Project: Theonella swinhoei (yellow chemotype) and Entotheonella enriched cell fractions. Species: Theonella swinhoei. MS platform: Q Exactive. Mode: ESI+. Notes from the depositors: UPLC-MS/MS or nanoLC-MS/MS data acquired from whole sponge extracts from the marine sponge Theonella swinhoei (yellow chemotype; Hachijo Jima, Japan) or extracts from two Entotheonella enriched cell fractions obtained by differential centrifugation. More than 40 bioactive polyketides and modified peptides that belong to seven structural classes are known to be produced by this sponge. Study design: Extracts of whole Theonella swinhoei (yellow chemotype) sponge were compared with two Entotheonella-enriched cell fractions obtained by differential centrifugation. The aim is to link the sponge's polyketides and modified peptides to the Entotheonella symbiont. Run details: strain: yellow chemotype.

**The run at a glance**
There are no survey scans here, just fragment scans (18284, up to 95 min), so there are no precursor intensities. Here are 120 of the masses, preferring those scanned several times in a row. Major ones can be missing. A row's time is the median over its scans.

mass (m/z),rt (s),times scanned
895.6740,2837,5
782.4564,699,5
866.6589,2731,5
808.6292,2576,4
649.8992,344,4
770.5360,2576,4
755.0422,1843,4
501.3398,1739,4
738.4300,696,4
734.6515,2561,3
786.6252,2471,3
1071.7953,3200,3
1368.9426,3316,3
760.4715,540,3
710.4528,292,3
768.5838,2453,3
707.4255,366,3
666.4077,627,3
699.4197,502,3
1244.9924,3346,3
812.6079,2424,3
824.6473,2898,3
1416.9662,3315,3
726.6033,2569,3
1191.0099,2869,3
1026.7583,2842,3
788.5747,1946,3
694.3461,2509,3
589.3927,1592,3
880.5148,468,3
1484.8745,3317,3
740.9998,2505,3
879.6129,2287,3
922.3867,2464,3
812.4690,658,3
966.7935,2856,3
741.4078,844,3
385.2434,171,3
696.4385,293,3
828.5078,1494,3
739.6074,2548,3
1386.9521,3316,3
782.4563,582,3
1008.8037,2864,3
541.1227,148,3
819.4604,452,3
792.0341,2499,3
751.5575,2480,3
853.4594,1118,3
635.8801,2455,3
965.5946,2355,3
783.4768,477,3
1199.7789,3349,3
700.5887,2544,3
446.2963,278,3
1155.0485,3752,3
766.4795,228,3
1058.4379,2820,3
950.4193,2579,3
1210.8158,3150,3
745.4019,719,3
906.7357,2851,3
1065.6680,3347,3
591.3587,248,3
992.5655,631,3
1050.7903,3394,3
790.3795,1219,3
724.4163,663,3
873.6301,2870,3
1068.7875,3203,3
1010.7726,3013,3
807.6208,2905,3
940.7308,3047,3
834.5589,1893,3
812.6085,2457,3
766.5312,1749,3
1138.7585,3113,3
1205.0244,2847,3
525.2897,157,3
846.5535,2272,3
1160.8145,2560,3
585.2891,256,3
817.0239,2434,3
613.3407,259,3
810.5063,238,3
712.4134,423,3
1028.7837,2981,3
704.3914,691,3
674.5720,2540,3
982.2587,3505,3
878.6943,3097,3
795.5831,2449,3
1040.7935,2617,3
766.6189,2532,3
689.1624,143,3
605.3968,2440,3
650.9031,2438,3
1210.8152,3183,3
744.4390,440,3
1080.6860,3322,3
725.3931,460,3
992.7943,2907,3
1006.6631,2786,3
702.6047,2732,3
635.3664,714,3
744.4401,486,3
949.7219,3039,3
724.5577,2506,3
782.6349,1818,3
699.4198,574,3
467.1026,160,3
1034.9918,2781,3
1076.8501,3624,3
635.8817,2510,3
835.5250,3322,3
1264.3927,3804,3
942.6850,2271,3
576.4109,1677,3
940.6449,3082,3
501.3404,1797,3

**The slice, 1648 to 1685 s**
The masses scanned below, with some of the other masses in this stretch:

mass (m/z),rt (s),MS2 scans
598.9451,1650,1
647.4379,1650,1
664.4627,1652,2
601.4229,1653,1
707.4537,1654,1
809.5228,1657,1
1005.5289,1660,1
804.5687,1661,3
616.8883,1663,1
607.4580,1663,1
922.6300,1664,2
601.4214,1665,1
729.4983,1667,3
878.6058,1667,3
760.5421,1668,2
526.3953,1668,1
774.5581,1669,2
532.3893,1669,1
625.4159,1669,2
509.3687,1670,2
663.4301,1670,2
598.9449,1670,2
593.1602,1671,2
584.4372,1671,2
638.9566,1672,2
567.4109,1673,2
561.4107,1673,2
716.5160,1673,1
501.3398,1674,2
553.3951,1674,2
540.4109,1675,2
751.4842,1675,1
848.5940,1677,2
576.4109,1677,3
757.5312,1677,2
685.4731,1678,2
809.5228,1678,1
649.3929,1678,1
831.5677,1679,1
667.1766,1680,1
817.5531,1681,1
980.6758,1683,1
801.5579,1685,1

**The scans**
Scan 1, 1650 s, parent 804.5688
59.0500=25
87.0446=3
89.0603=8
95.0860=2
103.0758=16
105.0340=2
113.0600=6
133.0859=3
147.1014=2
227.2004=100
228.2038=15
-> [M+NH4]+ of C39H78O15; probably CCCCCCCCCCCC(=O)OCCOCCOCCOCCOCCOCCOCCOCCOCCOCCOCCOCCOCCOC or a near isomer. Confidence 0.70.
Peak assignments:
227.2004 C14H27O2+
113.0600 C6H9O2+
103.0758 C5H11O2+
89.0603 C4H9O2+
59.0500 C3H7O+

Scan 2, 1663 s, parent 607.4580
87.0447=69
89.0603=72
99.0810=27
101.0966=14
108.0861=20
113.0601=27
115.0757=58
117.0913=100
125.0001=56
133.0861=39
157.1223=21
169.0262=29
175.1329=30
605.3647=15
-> By mass alone: 89.0603 C4H9O2+, 87.0447 C4H7O2+. Commonly read as 89.0603 (polyethylene glycol unit), though other structures fit.

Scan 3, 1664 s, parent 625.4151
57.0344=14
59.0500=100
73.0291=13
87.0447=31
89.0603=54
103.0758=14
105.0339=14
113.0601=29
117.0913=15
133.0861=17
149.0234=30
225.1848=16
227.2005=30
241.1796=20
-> By mass alone: 89.0603 C4H9O2+, 87.0447 C4H7O2+, 73.0291 C3H5O2+, 59.0500 C3H7O+, 57.0344 C3H5O+. Commonly read as 89.0603 (polyethylene glycol unit), though other structures fit.

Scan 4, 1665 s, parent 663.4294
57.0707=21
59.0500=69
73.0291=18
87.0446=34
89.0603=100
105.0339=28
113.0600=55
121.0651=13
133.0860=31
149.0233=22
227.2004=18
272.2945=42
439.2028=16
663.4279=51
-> By mass alone: 89.0603 C4H9O2+, 87.0446 C4H7O2+, 73.0291 C3H5O2+, 59.0500 C3H7O+, 57.0707 C4H9+. Commonly read as 89.0603 (polyethylene glycol unit), though other structures fit.

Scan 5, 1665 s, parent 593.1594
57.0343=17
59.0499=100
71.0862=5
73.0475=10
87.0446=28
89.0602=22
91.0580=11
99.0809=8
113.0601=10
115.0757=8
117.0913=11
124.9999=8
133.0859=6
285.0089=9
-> Reads as siloxane background ion. A better scan would help confirm this. Confidence 0.93.

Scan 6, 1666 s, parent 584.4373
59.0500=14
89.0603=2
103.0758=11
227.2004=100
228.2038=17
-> [M+NH4]+ of C29H58O10; probably CCCCCCCCCCCC(=O)OCCOCCOCCOCCOCCOCCOCCOCCOC or a near isomer. Confidence 0.73. Class: Fatty Acyls.
Peak assignments:
227.2004 C14H27O2+
103.0758 C5H11O2+
59.0500 C3H7O+

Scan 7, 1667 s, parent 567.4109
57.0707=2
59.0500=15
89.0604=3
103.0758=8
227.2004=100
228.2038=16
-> [M+H]+ of C29H58O10; a weak lead is CCCCCCCCCCCC(=O)OCCOCCOCCOCCOCCOCCOCCOCCOC or something close to it. Confidence 0.69.
Peak assignments:
227.2004 C14H27O2+
103.0758 C5H11O2+
59.0500 C3H7O+

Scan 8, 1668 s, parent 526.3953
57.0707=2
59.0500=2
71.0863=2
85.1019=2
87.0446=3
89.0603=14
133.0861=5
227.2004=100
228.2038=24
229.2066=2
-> [M+NH4]+ of C26H52O9; a weak lead is CCCCCCCCCCCC(=O)OCCOCCOCCOCCOCCOCCOCCO or something close to it. Confidence 0.52.
Candidates for C26H52O9 [M+NH4]+, with the chance of each:
CCCCCCCCCCCC(=O)OCCOCCOCCOCCOCCOCCOCCO (40%)
other (60%)
Peak assignments:
227.2004 C14H27O2+
89.0603 C4H9O2+

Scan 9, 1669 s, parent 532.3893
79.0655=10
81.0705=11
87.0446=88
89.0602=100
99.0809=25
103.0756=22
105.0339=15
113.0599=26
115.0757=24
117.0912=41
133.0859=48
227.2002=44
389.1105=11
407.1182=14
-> By mass alone: 89.0602 C4H9O2+, 87.0446 C4H7O2+, 81.0705 C6H9+. Commonly read as 89.0602 (polyethylene glycol unit), though other structures fit.

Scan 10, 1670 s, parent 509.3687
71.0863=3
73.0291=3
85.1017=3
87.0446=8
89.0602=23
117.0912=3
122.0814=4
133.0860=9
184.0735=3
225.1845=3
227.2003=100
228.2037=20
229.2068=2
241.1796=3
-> Tentative composition C26H53O9+. Confidence 0.77.
Peak assignments:
227.2003 C14H27O2+
89.0602 C4H9O2+
87.0446 C4H7O2+

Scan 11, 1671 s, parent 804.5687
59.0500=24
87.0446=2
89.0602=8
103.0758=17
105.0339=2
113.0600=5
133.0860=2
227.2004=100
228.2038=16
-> [M+NH4]+ of C39H78O15; probably CCCCCCCCCCCC(=O)OCCOCCOCCOCCOCCOCCOCCOCCOCCOCCOCCOCCOCCOC or a near isomer. Confidence 0.70.
Peak assignments:
227.2004 C14H27O2+
113.0600 C6H9O2+
103.0758 C5H11O2+
89.0602 C4H9O2+
59.0500 C3H7O+

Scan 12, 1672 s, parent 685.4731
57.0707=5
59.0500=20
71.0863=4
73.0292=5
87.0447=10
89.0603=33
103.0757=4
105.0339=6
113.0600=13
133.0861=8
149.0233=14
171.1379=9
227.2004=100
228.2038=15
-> [M+H]+ of C34H68O13; a weak lead is CCCCCCCCCCCC(=O)OCCOCCOCCOCCOCCOCCOCCOCCOCCOCCOCCO or something close to it. Confidence 0.51.
Candidates for C34H68O13 [M+H]+, with the chance of each:
CCCCCCCCCCCC(=O)OCCOCCOCCOCCOCCOCCOCCOCCOCCOCCOCCO (35%)
other (65%)
Peak assignments:
227.2004 C14H27O2+
171.1379 C10H19O2+
113.0600 C6H9O2+
105.0339 C7H5O+
103.0757 C5H11O2+
89.0603 C4H9O2+
87.0447 C4H7O2+
73.0292 C3H5O2+
71.0863 C5H11+
59.0500 C3H7O+
57.0707 C4H9+

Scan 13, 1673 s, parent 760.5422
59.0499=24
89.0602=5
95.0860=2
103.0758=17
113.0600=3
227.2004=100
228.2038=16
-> [M+NH4]+ of C37H74O14; a weak lead is CCCCCCCCCCCC(=O)OCCOCCOCCOCCOCCOCCOCCOCCOCCOCCOCCOCCOC or something close to it. Confidence 0.69. Class: Fatty Acyls.
Peak assignments:
227.2004 C14H27O2+
103.0758 C5H11O2+
89.0602 C4H9O2+
59.0499 C3H7O+

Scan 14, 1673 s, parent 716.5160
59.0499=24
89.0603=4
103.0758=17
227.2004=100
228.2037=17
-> [M+NH4]+ of C35H70O13; a weak lead is CCCCCCCCCCCC(=O)OCCOCCOCCOCCOCCOCCOCCOCCOCCOCCOCCOC or something close to it. Confidence 0.64.
Peak assignments:
227.2004 C14H27O2+
103.0758 C5H11O2+
89.0603 C4H9O2+
59.0499 C3H7O+

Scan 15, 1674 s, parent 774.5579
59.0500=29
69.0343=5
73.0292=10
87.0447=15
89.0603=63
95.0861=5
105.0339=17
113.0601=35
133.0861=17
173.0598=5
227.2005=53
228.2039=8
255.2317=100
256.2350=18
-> Likely formula C38H76O14 ([M+NH4]+, ion C38H80NO14+). Confidence 0.94.
Candidates for C38H76O14 [M+NH4]+, with the chance of each:
CCCCCCCCCCCCCC(=O)OCCOCCOCCOCCOCCOCCOCCOCCOCCOCCOCCOCCO (46%)
other (54%)
Peak assignments:
255.2317 C16H31O2+
227.2005 C14H27O2+
113.0601 C6H9O2+
105.0339 C7H5O+
95.0861 C7H11+
89.0603 C4H9O2+
87.0447 C4H7O2+
73.0292 C3H5O2+
69.0343 C4H5O+
59.0500 C3H7O+

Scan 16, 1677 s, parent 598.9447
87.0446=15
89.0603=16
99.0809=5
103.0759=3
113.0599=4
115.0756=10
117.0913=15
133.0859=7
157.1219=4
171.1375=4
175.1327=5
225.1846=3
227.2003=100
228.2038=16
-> By mass alone: 89.0603 C4H9O2+, 87.0446 C4H7O2+. Commonly read as 89.0603 (polyethylene glycol unit), though other structures fit.

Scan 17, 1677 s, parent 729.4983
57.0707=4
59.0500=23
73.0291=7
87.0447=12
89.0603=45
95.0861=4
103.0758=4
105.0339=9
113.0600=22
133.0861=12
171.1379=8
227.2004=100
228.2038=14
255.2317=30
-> [M+H]+ of C36H72O14; a weak lead is CCCCCCCCCCCC(=O)OCCOCCOCCOCCOCCOCCOCCOCCOCCOCCOCCOCCO or something close to it. Confidence 0.51.
Candidates for C36H72O14 [M+H]+, with the chance of each:
CCCCCCCCCCCC(=O)OCCOCCOCCOCCOCCOCCOCCOCCOCCOCCOCCOCCO (37%)
other (63%)
Peak assignments:
255.2317 C16H31O2+
227.2004 C14H27O2+
171.1379 C10H19O2+
113.0600 C6H9O2+
105.0339 C7H5O+
103.0758 C5H11O2+
95.0861 C7H11+
89.0603 C4H9O2+
87.0447 C4H7O2+
73.0291 C3H5O2+
59.0500 C3H7O+
57.0707 C4H9+

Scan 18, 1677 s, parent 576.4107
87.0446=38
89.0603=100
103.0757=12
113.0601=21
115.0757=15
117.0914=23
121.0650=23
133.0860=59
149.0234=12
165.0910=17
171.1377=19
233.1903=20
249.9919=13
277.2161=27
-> Tentative composition C30H58NO9+. This spectrum alone may not be enough to confirm it. Confidence 0.60.
Candidates for C30H54O9 [M+NH4]+, with the chance of each:
CCCCCCCCc1ccc(OCCOCCOCCOCCOCCOCCOCCOCCO)cc1 (5%)
Anapoe-X-114, CC(C)(C)CC(C)(C)c1ccc(OCCOCCOCCOCCOCCOCCOCCOCCO)cc1 (5%)
other (90%)
Peak assignments:
277.2161 C18H29O2+
233.1903 C16H25O+
171.1377 C10H19O2+
165.0910 C10H13O2+
121.0650 C8H9O+
117.0914 C6H13O2+
115.0757 C6H11O2+
113.0601 C6H9O2+
103.0757 C5H11O2+
89.0603 C4H9O2+
87.0446 C4H7O2+

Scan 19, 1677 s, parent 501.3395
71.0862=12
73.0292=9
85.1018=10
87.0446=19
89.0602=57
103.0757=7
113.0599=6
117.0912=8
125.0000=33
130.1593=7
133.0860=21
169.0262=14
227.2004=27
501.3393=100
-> By mass alone: 130.1593 C8H20N+, 89.0602 C4H9O2+, 87.0446 C4H7O2+, 85.1018 C6H13+, 73.0292 C3H5O2+, 71.0862 C5H11+. Commonly read as 89.0602 (polyethylene glycol unit), though other structures fit.

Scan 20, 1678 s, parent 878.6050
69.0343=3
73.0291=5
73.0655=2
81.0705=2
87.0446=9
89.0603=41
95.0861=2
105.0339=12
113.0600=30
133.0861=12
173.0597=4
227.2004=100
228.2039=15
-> By mass alone: 89.0603 C4H9O2+, 87.0446 C4H7O2+. Commonly read as 89.0603 (polyethylene glycol unit), though other structures fit.

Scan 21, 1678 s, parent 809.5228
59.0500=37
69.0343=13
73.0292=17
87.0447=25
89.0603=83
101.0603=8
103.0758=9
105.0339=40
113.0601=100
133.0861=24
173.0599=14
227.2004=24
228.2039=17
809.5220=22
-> [M+Na]+ of C39H78O15; a weak lead is CCCCCCCCCCCC(=O)OCCOCCOCCOCCOCCOCCOCCOCCOCCOCCOCCOCCOCCOC or something close to it. Another ion of the same compound would help confirm this. Confidence 0.61.
Peak assignments:
809.5220 C39H78NaO15+ precursor
227.2004 C14H27O2+
113.0601 C6H9O2+
105.0339 C7H5O+
103.0758 C5H11O2+
101.0603 C5H9O2+
89.0603 C4H9O2+
87.0447 C4H7O2+
73.0292 C3H5O2+
69.0343 C4H5O+
59.0500 C3H7O+

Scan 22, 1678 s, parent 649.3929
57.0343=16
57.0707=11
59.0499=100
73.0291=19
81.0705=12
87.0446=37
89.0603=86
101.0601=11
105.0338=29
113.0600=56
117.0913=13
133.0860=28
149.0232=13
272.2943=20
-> Likely formula C31H62O11 ([M+K]+, ion C31H62KO11+). Another ion of the same compound would help confirm this. Confidence 0.75.
Peak assignments:
117.0913 C6H13O2+
113.0600 C6H9O2+
105.0338 C7H5O+
101.0601 C5H9O2+
89.0603 C4H9O2+
87.0446 C4H7O2+
81.0705 C6H9+
73.0291 C3H5O2+
59.0499 C3H7O+
57.0707 C4H9+
57.0343 C3H5O+

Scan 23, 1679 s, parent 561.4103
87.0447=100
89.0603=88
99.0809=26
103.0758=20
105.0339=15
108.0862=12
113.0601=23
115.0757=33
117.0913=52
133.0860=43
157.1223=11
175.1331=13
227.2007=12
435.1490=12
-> By mass alone: 89.0603 C4H9O2+, 87.0447 C4H7O2+. Commonly read as 89.0603 (polyethylene glycol unit), though other structures fit. Formula candidates: C29H57N2O8+, score 0.12.

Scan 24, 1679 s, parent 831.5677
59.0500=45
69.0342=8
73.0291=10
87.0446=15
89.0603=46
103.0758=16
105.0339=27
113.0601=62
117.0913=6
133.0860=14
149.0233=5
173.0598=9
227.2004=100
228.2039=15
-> [M+H]+ of C41H82O16; a weak lead is CCCCCCCCCCCC(=O)OCCOCCOCCOCCOCCOCCOCCOCCOCCOCCOCCOCCOCCOCCOC or something close to it. Confidence 0.60.
Peak assignments:
227.2004 C14H27O2+
117.0913 C6H13O2+
113.0601 C6H9O2+
105.0339 C7H5O+
103.0758 C5H11O2+
89.0603 C4H9O2+
87.0446 C4H7O2+
73.0291 C3H5O2+
69.0342 C4H5O+
59.0500 C3H7O+

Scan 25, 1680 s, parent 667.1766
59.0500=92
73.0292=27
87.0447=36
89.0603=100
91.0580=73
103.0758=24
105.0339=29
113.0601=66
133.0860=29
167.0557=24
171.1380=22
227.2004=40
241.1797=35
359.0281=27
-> By mass alone: 89.0603 C4H9O2+, 87.0447 C4H7O2+, 73.0292 C3H5O2+, 59.0500 C3H7O+. Commonly read as 89.0603 (polyethylene glycol unit), though other structures fit.

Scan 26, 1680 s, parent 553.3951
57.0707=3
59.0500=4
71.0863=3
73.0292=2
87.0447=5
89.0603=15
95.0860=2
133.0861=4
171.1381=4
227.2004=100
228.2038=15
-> Tentative composition C28H57O10+. Confidence 0.80.
Peak assignments:
227.2004 C14H27O2+
89.0603 C4H9O2+
87.0447 C4H7O2+
59.0500 C3H7O+

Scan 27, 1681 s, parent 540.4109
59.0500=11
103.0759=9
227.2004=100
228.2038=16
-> [M+NH4]+ of C27H54O9; a weak lead is CCCCCCCCCCCC(=O)OCCOCCOCCOCCOCCOCCOCCOC or something close to it. Confidence 0.52. Class: Fatty Acyls.
Candidates for C27H54O9 [M+NH4]+, with the chance of each:
CCCCCCCCCCCC(=O)OCCOCCOCCOCCOCCOCCOCCOC (41%)
other (59%)
Peak assignments:
227.2004 C14H27O2+
103.0759 C5H11O2+
59.0500 C3H7O+

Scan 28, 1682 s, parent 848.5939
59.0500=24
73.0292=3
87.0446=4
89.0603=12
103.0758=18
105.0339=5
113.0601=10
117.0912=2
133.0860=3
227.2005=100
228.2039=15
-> [M+NH4]+ of C41H82O16; probably CCCCCCCCCCCC(=O)OCCOCCOCCOCCOCCOCCOCCOCCOCCOCCOCCOCCOCCOCCOC or a near isomer. Confidence 0.74.
Peak assignments:
227.2005 C14H27O2+
113.0601 C6H9O2+
105.0339 C7H5O+
103.0758 C5H11O2+
89.0603 C4H9O2+
59.0500 C3H7O+

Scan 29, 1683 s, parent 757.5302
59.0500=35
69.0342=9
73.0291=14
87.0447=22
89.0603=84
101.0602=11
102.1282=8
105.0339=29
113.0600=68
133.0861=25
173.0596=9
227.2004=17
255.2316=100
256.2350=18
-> Tentative composition C38H77O14+. Another ion of the same compound would help confirm this. Confidence 0.76.
Peak assignments:
255.2316 C16H31O2+
227.2004 C14H27O2+
113.0600 C6H9O2+
105.0339 C7H5O+
101.0602 C5H9O2+
89.0603 C4H9O2+
87.0447 C4H7O2+
73.0291 C3H5O2+
69.0342 C4H5O+
59.0500 C3H7O+

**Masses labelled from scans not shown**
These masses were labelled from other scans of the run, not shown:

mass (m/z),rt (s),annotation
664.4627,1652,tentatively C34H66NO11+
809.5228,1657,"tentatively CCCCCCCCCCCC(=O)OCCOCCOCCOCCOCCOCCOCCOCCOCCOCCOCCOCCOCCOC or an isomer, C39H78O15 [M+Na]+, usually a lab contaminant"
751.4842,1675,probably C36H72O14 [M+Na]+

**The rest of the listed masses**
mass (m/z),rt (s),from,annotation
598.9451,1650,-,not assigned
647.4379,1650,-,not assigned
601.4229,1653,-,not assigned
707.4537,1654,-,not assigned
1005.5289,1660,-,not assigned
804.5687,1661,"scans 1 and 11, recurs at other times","likely CCCCCCCCCCCC(=O)OCCOCCOCCOCCOCCOCCOCCOCCOCCOCCOCCOCCOCCOC or an isomer, C39H78O15 [M+NH4]+, usually a lab contaminant (perhaps background, or a peak's tail)"
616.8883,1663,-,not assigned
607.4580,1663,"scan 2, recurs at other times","not assigned (perhaps background, or a peak's tail)"
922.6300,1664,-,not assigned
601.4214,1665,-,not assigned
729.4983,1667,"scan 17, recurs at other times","tentatively CCCCCCCCCCCC(=O)OCCOCCOCCOCCOCCOCCOCCOCCOCCOCCOCCOCCO or an isomer, C36H72O14 [M+H]+, usually a lab contaminant (perhaps background, or a peak's tail)"
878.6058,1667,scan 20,not assigned
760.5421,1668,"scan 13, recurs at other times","tentatively CCCCCCCCCCCC(=O)OCCOCCOCCOCCOCCOCCOCCOCCOCCOCCOCCOCCOC or an isomer, C37H74O14 [M+NH4]+, usually a lab contaminant (perhaps background, or a peak's tail)"
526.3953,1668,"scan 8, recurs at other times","tentatively CCCCCCCCCCCC(=O)OCCOCCOCCOCCOCCOCCOCCO or an isomer, C26H52O9 [M+NH4]+, usually a lab contaminant (perhaps background, or a peak's tail)"
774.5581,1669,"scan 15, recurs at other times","probably C38H76O14 [M+NH4]+ (perhaps background, or a peak's tail)"
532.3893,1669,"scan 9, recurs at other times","not assigned (perhaps background, or a peak's tail)"
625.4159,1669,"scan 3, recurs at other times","not assigned (perhaps background, or a peak's tail)"
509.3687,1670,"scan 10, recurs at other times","tentatively C26H53O9+ (perhaps background, or a peak's tail)"
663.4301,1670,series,"probably an ethoxylated polymer, in a series 44.026 Da apart in neutral mass"
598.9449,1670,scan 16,not assigned
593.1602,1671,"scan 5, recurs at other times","probably a siloxane background ion (perhaps background, or a peak's tail)"
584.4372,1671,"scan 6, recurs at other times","likely CCCCCCCCCCCC(=O)OCCOCCOCCOCCOCCOCCOCCOCCOC or an isomer, C29H58O10 [M+NH4]+, usually a lab contaminant (perhaps background, or a peak's tail)"
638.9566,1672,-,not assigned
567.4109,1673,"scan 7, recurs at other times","tentatively CCCCCCCCCCCC(=O)OCCOCCOCCOCCOCCOCCOCCOCCOC or an isomer, C29H58O10 [M+H]+, usually a lab contaminant (perhaps background, or a peak's tail)"
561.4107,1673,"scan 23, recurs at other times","not assigned (perhaps background, or a peak's tail)"
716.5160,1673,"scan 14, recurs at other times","tentatively CCCCCCCCCCCC(=O)OCCOCCOCCOCCOCCOCCOCCOCCOCCOCCOCCOC or an isomer, C35H70O13 [M+NH4]+, usually a lab contaminant (perhaps background, or a peak's tail)"
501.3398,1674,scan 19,not assigned
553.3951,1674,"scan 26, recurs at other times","tentatively C28H57O10+ (perhaps background, or a peak's tail)"
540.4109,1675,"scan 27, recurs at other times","tentatively CCCCCCCCCCCC(=O)OCCOCCOCCOCCOCCOCCOCCOC or an isomer, C27H54O9 [M+NH4]+, usually a lab contaminant (perhaps background, or a peak's tail)"
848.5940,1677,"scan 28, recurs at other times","likely CCCCCCCCCCCC(=O)OCCOCCOCCOCCOCCOCCOCCOCCOCCOCCOCCOCCOCCOCCOC or an isomer, C41H82O16 [M+NH4]+, usually a lab contaminant (perhaps background, or a peak's tail)"
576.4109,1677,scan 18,tentatively C30H58NO9+
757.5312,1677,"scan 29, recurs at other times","tentatively C38H77O14+ (perhaps background, or a peak's tail)"
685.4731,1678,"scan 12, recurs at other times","tentatively CCCCCCCCCCCC(=O)OCCOCCOCCOCCOCCOCCOCCOCCOCCOCCOCCO or an isomer, C34H68O13 [M+H]+, usually a lab contaminant (perhaps background, or a peak's tail)"
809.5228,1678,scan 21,"tentatively CCCCCCCCCCCC(=O)OCCOCCOCCOCCOCCOCCOCCOCCOCCOCCOCCOCCOCCOC or an isomer, C39H78O15 [M+Na]+, usually a lab contaminant"
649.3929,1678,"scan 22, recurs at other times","probably C31H62O11 [M+K]+ (perhaps background, or a peak's tail)"
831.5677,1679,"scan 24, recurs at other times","tentatively CCCCCCCCCCCC(=O)OCCOCCOCCOCCOCCOCCOCCOCCOCCOCCOCCOCCOCCOCCOC or an isomer, C41H82O16 [M+H]+, usually a lab contaminant (perhaps background, or a peak's tail)"
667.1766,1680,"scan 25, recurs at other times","not assigned (perhaps background, or a peak's tail)"
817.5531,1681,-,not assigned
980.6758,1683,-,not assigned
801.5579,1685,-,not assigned